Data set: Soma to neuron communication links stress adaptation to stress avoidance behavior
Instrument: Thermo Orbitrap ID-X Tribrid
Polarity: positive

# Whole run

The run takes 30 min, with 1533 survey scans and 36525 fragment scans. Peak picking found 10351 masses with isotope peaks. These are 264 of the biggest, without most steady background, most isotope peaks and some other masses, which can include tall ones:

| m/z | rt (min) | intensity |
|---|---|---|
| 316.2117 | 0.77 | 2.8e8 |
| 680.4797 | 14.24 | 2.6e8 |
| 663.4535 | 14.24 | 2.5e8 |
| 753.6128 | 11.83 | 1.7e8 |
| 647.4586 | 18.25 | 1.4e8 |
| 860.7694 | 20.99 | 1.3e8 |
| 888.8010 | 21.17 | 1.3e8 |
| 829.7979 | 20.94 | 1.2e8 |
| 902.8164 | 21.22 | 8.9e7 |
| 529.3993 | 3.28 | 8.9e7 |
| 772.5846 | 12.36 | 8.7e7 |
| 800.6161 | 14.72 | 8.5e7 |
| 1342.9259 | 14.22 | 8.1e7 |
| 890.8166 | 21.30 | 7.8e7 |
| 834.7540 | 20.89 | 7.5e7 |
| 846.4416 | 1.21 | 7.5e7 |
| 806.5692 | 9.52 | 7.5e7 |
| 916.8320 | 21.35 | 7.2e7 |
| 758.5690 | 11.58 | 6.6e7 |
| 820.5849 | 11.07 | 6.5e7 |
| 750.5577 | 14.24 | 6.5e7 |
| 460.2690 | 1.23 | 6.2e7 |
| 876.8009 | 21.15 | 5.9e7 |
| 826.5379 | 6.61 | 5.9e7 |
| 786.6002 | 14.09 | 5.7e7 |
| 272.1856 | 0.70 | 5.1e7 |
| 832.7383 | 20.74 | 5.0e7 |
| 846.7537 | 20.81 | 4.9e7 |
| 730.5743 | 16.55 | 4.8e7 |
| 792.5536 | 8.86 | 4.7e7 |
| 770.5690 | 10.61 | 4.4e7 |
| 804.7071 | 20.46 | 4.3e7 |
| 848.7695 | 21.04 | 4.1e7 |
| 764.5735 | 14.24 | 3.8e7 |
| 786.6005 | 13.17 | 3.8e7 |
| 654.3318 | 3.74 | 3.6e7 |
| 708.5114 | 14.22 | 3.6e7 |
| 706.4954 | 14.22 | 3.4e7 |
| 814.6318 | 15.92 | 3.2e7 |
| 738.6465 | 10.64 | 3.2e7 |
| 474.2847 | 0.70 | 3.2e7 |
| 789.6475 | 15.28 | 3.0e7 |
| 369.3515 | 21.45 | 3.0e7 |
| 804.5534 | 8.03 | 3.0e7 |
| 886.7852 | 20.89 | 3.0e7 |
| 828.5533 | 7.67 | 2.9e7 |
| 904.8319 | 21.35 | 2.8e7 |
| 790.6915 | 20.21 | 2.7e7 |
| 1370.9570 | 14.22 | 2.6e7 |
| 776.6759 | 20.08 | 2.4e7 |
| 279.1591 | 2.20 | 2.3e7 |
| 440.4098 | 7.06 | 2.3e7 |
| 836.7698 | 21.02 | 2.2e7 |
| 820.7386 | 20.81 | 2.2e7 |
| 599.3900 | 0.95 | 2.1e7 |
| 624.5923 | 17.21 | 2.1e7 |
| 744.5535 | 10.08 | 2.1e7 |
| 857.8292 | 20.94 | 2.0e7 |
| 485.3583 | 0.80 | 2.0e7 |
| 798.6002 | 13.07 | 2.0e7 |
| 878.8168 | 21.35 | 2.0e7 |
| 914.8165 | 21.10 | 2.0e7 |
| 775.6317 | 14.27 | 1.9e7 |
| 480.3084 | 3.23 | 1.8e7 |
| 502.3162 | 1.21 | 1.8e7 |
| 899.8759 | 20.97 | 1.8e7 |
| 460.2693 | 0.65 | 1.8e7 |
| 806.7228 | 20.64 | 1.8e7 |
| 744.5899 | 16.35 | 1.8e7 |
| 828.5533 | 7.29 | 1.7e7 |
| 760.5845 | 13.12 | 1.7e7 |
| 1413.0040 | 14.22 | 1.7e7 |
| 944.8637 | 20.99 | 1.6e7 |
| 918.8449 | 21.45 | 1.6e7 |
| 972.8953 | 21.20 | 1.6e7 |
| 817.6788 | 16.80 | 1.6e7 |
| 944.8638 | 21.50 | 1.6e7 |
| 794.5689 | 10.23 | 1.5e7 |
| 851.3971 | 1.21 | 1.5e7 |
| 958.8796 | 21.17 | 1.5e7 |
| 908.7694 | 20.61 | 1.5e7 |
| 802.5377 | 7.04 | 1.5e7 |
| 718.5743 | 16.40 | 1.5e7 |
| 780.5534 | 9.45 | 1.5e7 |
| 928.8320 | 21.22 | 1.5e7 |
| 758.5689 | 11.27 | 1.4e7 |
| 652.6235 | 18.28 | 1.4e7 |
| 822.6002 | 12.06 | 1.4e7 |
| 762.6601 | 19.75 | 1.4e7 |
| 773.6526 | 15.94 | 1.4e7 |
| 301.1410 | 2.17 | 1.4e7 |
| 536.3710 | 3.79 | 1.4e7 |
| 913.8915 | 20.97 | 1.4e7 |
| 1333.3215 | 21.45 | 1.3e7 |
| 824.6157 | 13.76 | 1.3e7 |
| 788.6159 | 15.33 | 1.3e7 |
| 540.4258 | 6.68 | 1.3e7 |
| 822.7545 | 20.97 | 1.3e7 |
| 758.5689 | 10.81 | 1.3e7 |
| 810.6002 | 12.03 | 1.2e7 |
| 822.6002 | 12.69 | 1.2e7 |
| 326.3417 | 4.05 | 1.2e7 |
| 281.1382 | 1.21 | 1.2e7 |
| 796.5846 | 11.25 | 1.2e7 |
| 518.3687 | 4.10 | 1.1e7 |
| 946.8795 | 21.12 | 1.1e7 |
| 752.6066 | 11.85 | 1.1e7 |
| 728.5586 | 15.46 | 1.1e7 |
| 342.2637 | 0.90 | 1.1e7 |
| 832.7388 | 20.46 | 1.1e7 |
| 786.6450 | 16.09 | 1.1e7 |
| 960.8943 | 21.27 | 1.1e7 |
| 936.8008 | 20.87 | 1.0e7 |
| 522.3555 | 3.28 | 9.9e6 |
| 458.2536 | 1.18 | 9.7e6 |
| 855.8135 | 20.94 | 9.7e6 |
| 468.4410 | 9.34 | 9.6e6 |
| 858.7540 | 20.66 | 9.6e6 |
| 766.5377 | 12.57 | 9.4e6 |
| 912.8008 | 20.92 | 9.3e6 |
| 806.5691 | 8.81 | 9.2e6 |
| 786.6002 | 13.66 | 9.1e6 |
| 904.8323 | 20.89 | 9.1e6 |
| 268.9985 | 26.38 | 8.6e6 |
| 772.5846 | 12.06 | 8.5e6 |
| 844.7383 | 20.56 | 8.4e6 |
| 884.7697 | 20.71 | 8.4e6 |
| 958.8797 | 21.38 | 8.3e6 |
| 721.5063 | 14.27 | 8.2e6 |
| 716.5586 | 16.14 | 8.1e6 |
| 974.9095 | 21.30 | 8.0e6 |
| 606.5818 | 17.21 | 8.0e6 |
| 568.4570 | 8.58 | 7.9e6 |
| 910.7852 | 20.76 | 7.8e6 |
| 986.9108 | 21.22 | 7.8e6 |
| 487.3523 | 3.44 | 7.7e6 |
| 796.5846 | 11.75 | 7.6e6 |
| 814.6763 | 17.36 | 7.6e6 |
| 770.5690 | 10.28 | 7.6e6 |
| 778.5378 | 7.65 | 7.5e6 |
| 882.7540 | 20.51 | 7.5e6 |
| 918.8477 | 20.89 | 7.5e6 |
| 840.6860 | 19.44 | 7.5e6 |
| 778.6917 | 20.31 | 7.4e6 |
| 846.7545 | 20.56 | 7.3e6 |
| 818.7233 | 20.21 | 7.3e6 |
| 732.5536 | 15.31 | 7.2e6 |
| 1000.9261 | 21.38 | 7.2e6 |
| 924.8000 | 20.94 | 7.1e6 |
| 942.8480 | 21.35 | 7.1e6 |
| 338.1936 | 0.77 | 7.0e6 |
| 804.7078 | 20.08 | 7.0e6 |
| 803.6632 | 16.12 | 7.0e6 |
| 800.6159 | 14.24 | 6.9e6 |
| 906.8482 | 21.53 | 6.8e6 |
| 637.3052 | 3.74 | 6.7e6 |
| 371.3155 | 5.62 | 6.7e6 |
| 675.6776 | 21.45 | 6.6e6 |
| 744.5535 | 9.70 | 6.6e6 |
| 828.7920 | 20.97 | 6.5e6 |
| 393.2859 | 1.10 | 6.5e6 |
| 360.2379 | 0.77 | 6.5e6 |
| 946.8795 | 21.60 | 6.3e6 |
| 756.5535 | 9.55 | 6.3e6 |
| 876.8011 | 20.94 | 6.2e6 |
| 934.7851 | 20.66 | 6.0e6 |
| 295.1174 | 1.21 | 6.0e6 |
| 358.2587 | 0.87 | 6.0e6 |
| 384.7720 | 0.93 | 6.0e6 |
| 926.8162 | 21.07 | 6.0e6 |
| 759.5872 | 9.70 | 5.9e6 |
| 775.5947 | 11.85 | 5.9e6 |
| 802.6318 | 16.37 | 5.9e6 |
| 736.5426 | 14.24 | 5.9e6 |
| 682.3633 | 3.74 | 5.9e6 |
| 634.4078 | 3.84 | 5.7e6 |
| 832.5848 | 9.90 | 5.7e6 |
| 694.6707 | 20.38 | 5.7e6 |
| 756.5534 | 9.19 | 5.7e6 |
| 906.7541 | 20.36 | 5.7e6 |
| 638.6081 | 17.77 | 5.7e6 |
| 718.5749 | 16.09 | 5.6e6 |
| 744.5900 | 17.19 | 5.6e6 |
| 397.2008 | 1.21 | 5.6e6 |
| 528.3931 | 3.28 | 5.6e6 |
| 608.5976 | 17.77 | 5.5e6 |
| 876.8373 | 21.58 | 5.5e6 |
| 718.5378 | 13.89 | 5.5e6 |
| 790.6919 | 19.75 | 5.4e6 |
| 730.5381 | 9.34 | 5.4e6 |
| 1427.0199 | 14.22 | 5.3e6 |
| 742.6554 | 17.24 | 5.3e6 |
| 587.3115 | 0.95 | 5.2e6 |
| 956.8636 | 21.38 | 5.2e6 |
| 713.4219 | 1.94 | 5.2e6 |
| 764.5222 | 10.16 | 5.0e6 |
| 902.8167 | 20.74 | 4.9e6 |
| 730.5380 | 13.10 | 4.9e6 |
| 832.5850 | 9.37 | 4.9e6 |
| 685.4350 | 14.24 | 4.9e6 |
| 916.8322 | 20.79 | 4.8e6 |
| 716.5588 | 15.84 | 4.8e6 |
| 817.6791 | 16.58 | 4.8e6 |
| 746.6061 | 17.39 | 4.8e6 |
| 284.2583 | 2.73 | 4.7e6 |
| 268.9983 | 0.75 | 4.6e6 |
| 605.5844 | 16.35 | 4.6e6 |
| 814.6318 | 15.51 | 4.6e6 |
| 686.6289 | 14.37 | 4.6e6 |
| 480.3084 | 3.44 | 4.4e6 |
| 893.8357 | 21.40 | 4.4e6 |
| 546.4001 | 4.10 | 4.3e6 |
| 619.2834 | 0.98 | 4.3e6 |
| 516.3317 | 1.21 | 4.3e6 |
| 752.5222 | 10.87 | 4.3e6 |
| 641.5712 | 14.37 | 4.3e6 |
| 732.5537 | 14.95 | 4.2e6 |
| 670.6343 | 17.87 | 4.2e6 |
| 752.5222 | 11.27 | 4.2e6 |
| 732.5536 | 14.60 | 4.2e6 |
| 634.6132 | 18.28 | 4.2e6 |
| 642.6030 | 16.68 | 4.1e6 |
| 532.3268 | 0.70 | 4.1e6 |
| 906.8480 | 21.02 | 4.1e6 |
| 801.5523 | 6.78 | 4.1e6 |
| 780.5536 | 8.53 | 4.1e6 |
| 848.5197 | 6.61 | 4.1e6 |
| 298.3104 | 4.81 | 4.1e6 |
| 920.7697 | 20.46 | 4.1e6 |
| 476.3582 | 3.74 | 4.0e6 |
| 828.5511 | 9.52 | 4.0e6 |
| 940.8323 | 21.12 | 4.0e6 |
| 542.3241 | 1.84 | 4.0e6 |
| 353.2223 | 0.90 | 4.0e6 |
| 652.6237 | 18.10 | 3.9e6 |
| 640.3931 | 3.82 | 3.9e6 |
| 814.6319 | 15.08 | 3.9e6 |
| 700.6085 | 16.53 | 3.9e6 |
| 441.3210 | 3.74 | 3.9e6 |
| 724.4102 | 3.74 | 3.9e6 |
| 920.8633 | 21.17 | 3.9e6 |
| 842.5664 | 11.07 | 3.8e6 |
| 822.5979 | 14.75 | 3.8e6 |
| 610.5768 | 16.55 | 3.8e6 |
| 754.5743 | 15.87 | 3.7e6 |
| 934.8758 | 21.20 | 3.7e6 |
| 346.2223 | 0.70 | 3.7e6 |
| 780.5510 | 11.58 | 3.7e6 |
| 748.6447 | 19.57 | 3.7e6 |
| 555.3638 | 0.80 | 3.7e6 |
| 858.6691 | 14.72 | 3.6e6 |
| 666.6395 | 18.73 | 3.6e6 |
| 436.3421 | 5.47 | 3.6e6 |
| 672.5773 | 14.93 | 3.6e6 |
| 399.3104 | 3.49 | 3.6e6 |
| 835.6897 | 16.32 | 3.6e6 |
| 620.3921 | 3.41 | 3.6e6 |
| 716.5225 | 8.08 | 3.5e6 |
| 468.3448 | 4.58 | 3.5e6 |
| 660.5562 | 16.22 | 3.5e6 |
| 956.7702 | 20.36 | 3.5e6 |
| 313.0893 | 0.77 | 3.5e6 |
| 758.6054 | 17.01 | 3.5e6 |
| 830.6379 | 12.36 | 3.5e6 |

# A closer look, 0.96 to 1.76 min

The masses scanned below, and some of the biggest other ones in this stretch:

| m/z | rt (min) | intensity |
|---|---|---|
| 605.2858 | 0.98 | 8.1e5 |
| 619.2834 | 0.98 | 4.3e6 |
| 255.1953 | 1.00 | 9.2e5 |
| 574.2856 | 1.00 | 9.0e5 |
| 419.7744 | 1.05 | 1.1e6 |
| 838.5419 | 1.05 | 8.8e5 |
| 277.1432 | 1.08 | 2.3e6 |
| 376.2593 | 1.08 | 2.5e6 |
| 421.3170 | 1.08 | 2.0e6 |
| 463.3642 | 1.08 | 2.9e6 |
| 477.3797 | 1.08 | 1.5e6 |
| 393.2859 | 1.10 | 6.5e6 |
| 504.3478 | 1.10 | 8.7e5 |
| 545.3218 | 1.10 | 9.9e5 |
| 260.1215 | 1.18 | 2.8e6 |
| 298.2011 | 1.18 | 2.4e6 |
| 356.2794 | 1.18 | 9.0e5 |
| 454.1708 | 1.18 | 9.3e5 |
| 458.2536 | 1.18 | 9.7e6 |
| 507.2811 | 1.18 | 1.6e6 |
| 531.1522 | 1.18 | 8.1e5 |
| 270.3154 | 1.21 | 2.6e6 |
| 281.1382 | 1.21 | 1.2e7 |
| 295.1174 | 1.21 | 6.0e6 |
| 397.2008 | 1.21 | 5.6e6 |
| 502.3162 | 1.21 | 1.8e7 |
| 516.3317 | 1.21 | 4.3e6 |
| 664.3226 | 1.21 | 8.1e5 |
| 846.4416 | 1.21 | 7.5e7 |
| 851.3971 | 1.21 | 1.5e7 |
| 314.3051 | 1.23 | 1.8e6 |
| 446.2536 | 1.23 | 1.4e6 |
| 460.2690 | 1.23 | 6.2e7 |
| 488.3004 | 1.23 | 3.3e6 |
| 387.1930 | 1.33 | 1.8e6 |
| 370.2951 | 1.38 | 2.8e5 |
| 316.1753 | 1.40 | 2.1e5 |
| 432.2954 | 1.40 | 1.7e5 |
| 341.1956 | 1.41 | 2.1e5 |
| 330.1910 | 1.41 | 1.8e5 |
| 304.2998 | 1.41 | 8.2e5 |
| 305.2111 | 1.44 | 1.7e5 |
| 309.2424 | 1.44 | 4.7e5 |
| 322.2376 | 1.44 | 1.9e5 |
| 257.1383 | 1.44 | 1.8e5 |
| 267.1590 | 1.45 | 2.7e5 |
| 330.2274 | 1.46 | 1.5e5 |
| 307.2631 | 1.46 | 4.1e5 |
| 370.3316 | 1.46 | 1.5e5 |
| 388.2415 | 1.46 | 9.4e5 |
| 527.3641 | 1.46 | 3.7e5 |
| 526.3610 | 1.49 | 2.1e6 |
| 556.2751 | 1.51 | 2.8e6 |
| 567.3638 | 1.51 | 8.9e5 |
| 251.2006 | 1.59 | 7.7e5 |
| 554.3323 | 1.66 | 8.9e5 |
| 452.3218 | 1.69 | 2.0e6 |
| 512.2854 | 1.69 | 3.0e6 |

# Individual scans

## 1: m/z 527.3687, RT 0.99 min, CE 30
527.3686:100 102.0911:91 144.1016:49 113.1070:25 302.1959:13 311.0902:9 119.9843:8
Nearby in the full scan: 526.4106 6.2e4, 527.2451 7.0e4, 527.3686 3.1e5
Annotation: Ion formula probably C28H51N2O7+. Confidence 0.78.
Fragment ions:
- 527.3686: C28H51N2O7+ (precursor)
- 302.1959: C15H28NO5+
- 144.1016: C7H14NO2+
- 113.1070: C6H13N2+
- 102.0911: C5H12NO+

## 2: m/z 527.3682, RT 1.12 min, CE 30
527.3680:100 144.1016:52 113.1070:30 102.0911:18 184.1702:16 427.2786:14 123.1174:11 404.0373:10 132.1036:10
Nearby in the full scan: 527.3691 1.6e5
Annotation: Ion formula probably C28H51N2O7+. Confidence 0.78.
Fragment ions:
- 527.3680: C28H51N2O7+ (precursor)
- 427.2786: C22H39N2O6+
- 184.1702: C11H22NO+
- 144.1016: C7H14NO2+
- 123.1174: C9H15+
- 113.1070: C6H13N2+
- 102.0911: C5H12NO+

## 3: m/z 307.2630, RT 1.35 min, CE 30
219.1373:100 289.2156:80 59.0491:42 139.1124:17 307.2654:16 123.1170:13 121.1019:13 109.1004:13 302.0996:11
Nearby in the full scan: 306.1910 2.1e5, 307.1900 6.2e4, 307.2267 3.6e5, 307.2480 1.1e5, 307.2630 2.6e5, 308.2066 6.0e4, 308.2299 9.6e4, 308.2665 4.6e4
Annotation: The ion is C20H35O2+. This scan alone may not settle the call. Some main peaks are unassigned, so the spectrum may be mixed. The spectrum may be mixed.

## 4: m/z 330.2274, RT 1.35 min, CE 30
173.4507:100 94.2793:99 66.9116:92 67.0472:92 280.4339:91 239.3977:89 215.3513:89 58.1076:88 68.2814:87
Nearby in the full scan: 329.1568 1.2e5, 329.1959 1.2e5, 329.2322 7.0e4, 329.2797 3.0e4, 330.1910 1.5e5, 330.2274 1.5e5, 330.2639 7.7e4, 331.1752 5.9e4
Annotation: Ion formula probably C17H32NO5+. This scan alone may not settle the call. Some main peaks are unassigned, so the spectrum may be mixed. The spectrum may be mixed.

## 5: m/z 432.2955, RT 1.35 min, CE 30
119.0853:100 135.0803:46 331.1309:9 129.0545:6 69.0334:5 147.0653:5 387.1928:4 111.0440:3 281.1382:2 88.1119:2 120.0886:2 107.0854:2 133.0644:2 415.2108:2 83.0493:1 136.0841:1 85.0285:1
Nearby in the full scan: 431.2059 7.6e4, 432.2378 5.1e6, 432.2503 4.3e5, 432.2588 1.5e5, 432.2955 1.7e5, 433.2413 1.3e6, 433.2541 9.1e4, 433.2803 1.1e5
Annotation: Ion formula probably C22H42NO7+. This ion alone may not settle the call. Confidence 0.58. The spectrum may be mixed.
Fragment ions:
- 147.0653: C6H11O4+
- 135.0803: C9H11O+
- 129.0545: C6H9O3+
- 119.0853: C9H11+
- 69.0334: C4H5O+

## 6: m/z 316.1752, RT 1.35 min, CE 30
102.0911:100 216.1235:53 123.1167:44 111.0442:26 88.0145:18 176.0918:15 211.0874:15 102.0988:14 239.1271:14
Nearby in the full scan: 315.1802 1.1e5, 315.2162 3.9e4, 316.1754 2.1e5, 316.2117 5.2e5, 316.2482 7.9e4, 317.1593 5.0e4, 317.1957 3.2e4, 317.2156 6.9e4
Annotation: Ion formula probably C15H26NO6+. Confidence 0.81. The spectrum may be mixed.
Fragment ions:
- 239.1271: C13H19O4+
- 216.1235: C10H18NO4+
- 176.0918: C7H14NO4+
- 123.1167: C9H15+
- 111.0442: C6H7O2+
- 102.0911: C5H12NO+

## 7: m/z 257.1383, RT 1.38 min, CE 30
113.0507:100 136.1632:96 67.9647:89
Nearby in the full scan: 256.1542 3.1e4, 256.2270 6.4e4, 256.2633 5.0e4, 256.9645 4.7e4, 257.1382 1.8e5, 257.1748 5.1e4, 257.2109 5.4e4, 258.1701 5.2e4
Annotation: Ion formula probably C13H21O5+. This scan alone may not settle the call. Some main peaks are unassigned, so the spectrum may be mixed. The spectrum may be mixed.

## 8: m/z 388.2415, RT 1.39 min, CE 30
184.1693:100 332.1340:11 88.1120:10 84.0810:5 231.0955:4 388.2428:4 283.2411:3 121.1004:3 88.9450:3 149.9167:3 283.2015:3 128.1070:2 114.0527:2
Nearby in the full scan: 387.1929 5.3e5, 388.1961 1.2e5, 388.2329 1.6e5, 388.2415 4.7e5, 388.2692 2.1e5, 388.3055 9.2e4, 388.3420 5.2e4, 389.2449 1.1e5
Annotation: Formula candidates: C22H34N3OS+ 0.62. The first would be C22H33N3OS as [M+H]+. Assuming C22H34N3OS+: assigned ions: 231.0955 C13H15N2S+, 184.1693 C11H22NO+, 88.1120 C5H14N+, 84.0810 C5H10N+. The spectrum may be mixed.

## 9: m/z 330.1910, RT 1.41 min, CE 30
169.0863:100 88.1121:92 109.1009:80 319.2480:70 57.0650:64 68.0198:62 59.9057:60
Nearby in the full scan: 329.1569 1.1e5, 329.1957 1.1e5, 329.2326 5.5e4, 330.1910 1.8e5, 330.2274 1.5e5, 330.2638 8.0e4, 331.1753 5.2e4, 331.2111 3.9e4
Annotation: The ion is C16H28NO6+. Confidence 0.95.
Candidates for C16H27NO6 [M+H]+, with the chance of each:
- Gabapentin enacarbil, CC(OC(=O)NCC1(CC(=O)O)CCCCC1)OC(=O)C(C)C, p=0.29
- none of these, p=0.71
Fragment ions:
- 169.0863: C9H13O3+
- 109.1009: C8H13+
- 88.1121: C5H14N+

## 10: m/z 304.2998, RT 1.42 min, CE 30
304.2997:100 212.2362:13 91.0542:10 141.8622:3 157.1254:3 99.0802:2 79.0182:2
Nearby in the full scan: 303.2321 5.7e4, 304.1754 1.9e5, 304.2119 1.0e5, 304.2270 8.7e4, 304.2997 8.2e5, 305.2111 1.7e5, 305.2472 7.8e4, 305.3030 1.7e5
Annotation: The ion is C21H38N+. Confidence 1.00.
Fragment ions:
- 304.2997: C21H38N+ (precursor)
- 212.2362: C14H30N+
- 91.0542: C7H7+

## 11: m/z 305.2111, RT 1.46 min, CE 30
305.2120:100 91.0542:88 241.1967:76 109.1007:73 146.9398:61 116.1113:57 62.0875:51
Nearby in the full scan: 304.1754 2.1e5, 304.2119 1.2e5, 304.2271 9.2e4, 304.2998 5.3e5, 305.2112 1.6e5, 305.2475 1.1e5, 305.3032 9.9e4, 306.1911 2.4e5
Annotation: Ion formula probably C19H29O3+. The spectrum may be mixed.

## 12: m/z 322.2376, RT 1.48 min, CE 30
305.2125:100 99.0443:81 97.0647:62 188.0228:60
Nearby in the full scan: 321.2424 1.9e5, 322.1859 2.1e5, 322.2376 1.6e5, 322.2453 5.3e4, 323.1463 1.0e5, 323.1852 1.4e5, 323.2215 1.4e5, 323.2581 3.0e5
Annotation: Ion formula probably C19H32NO3+. The spectrum may be mixed.

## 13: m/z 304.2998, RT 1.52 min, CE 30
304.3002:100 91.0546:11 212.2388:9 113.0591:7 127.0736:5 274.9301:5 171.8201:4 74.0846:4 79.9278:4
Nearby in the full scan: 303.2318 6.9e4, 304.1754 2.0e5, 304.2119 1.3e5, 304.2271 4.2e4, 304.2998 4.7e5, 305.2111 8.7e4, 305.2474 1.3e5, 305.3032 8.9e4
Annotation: Tentatively Benzododecinium, CCCCCCCCCCCC[N+](C)(C)Cc1ccccc1 or a related isomer (C21H38N, [M]+).

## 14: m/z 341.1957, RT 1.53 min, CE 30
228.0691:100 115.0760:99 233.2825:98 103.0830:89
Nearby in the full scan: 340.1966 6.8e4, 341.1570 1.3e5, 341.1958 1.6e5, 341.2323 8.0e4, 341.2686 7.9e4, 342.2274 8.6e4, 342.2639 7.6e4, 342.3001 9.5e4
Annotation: Ion formula probably C18H29O6+. This scan alone may not settle the call. Some main peaks are unassigned, so the spectrum may be mixed. The spectrum may be mixed.

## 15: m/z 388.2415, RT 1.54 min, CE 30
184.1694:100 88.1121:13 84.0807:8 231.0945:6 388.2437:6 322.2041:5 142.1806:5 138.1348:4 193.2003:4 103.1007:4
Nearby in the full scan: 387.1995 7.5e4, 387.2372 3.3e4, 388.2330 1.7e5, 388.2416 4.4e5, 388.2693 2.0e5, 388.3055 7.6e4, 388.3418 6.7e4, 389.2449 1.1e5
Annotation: Formula candidates: C22H34N3OS+ 0.84. The first would be C22H33N3OS as [M+H]+. Assuming C22H34N3OS+: fragments: 231.0945 C13H15N2S+, 184.1694 C11H22NO+, 88.1121 C5H14N+, 84.0807 C5H10N+. The spectrum may be mixed.

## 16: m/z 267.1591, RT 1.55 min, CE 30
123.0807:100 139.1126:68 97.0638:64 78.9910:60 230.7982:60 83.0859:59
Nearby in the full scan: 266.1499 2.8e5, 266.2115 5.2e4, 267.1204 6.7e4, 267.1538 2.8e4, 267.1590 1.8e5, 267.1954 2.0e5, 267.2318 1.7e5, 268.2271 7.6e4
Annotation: Ion formula probably C15H23O4+. Confidence 0.87. The spectrum may be mixed.
Fragment ions:
- 123.0807: C8H11O+
- 97.0638: C6H9O+
- 83.0859: C6H11+

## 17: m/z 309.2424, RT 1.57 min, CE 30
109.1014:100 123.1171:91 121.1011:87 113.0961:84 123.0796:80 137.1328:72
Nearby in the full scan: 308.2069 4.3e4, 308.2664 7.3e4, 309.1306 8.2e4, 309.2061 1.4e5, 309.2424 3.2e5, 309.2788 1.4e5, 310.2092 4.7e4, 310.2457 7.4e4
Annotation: The ion is C19H33O3+. Confidence 0.99.
Fragment ions:
- 137.1328: C10H17+
- 123.1171: C9H15+
- 123.0796: C8H11O+
- 121.1011: C9H13+
- 113.0961: C7H13O+
- 109.1014: C8H13+

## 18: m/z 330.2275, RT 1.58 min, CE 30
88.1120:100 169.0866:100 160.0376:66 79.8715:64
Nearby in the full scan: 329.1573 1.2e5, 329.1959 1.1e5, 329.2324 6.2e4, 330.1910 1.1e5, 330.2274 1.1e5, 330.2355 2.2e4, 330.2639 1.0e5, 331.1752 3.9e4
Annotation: The ion is C17H32NO5+. This scan alone may not settle the call. Confidence 0.91. The spectrum may be mixed.
Fragment ions:
- 169.0866: C9H13O3+
- 88.1120: C5H14N+

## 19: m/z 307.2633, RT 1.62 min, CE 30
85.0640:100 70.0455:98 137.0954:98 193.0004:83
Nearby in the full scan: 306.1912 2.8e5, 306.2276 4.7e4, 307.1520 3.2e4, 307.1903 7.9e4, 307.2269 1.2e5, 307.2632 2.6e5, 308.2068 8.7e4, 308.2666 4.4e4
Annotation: Ion formula probably C20H35O2+. Confidence 0.85.
Fragment ions:
- 137.0954: C9H13O+
- 85.0640: C5H9O+

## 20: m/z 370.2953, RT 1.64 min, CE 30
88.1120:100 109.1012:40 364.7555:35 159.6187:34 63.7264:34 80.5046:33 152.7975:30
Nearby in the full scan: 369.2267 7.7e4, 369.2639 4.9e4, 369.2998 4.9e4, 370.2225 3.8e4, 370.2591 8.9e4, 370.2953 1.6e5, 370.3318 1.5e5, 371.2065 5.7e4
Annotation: Ion formula probably C21H40NO4+. Some main peaks are unassigned, so the spectrum may be mixed. The spectrum may be mixed.

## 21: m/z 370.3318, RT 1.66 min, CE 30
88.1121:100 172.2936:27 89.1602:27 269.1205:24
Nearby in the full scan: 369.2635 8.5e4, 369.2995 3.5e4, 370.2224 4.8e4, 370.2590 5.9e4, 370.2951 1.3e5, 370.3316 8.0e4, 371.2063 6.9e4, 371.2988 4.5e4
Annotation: The ion is C22H44NO3+. This scan alone may not settle the call. Confidence 0.95. The spectrum may be mixed.
Fragment ions:
- 88.1121: C5H14N+

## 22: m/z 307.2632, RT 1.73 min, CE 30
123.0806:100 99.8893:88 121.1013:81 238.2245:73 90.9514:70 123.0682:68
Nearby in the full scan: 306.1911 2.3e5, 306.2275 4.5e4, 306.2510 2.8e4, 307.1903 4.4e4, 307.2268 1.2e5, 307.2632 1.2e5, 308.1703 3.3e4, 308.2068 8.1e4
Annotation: Ion formula probably C20H35O2+. The spectrum may be mixed.

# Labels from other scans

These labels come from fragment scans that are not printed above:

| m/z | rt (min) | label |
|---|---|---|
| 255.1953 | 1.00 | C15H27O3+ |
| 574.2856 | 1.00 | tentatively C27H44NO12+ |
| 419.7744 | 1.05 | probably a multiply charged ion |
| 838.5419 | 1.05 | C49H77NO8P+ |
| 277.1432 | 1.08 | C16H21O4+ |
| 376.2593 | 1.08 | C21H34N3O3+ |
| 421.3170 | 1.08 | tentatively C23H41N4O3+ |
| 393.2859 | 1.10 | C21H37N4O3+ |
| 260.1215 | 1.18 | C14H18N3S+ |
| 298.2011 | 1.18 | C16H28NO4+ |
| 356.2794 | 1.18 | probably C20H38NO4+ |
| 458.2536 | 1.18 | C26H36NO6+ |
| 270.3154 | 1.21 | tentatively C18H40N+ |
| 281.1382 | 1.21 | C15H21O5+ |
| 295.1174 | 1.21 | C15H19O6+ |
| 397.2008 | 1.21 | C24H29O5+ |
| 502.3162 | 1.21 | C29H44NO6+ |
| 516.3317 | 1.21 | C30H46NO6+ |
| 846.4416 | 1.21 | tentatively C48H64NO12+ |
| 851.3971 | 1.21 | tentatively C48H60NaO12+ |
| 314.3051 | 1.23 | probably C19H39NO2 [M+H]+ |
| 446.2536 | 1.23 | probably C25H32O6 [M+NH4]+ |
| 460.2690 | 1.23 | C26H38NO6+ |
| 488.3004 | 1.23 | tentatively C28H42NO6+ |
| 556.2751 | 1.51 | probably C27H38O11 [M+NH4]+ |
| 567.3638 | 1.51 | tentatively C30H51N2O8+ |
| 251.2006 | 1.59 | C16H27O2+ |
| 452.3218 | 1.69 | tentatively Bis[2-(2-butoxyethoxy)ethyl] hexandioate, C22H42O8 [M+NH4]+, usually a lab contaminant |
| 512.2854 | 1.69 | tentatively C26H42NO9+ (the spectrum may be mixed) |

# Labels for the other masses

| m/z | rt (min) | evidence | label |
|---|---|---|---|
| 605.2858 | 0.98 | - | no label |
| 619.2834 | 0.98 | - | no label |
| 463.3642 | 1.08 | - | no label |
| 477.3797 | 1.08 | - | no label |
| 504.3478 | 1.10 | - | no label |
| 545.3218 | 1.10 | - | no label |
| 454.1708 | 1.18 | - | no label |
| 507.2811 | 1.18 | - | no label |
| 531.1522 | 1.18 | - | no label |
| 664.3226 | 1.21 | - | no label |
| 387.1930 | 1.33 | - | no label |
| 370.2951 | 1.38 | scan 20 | tentatively C21H40NO4+ (the spectrum may be mixed) |
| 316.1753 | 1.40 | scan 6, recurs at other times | tentatively C15H26NO6+ (the spectrum may be mixed) (perhaps background, or a peak's tail) |
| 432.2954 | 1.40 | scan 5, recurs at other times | tentatively C22H42NO7+ (the spectrum may be mixed) (perhaps background, or a peak's tail) |
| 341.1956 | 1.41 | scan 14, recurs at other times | tentatively C18H29O6+ (the spectrum may be mixed) (perhaps background, or a peak's tail) |
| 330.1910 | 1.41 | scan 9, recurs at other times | C16H28NO6+ (perhaps background, or a peak's tail) |
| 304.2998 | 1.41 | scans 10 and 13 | tentatively Benzododecinium or an isomer, C21H38N [M]+, usually a lab contaminant |
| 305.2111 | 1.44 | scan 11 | tentatively C19H29O3+ (the spectrum may be mixed) |
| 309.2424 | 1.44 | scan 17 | C19H33O3+ |
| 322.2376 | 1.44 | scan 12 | tentatively C19H32NO3+ (the spectrum may be mixed) |
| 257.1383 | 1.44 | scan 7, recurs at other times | tentatively C13H21O5+ (the spectrum may be mixed) (perhaps background, or a peak's tail) |
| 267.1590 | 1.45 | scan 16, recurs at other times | tentatively C15H23O4+ (the spectrum may be mixed) (perhaps background, or a peak's tail) |
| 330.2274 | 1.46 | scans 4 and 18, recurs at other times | tentatively C17H32NO5+ (the spectrum may be mixed) (perhaps background, or a peak's tail) |
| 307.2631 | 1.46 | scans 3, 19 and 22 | probably C20H35O2+ (the spectrum may be mixed) |
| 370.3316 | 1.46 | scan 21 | probably C22H44NO3+ (the spectrum may be mixed) |
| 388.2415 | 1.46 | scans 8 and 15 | no label |
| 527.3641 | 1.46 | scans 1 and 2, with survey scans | probably an isotope peak of 526.3610, and not the ion that its scan alone suggests |
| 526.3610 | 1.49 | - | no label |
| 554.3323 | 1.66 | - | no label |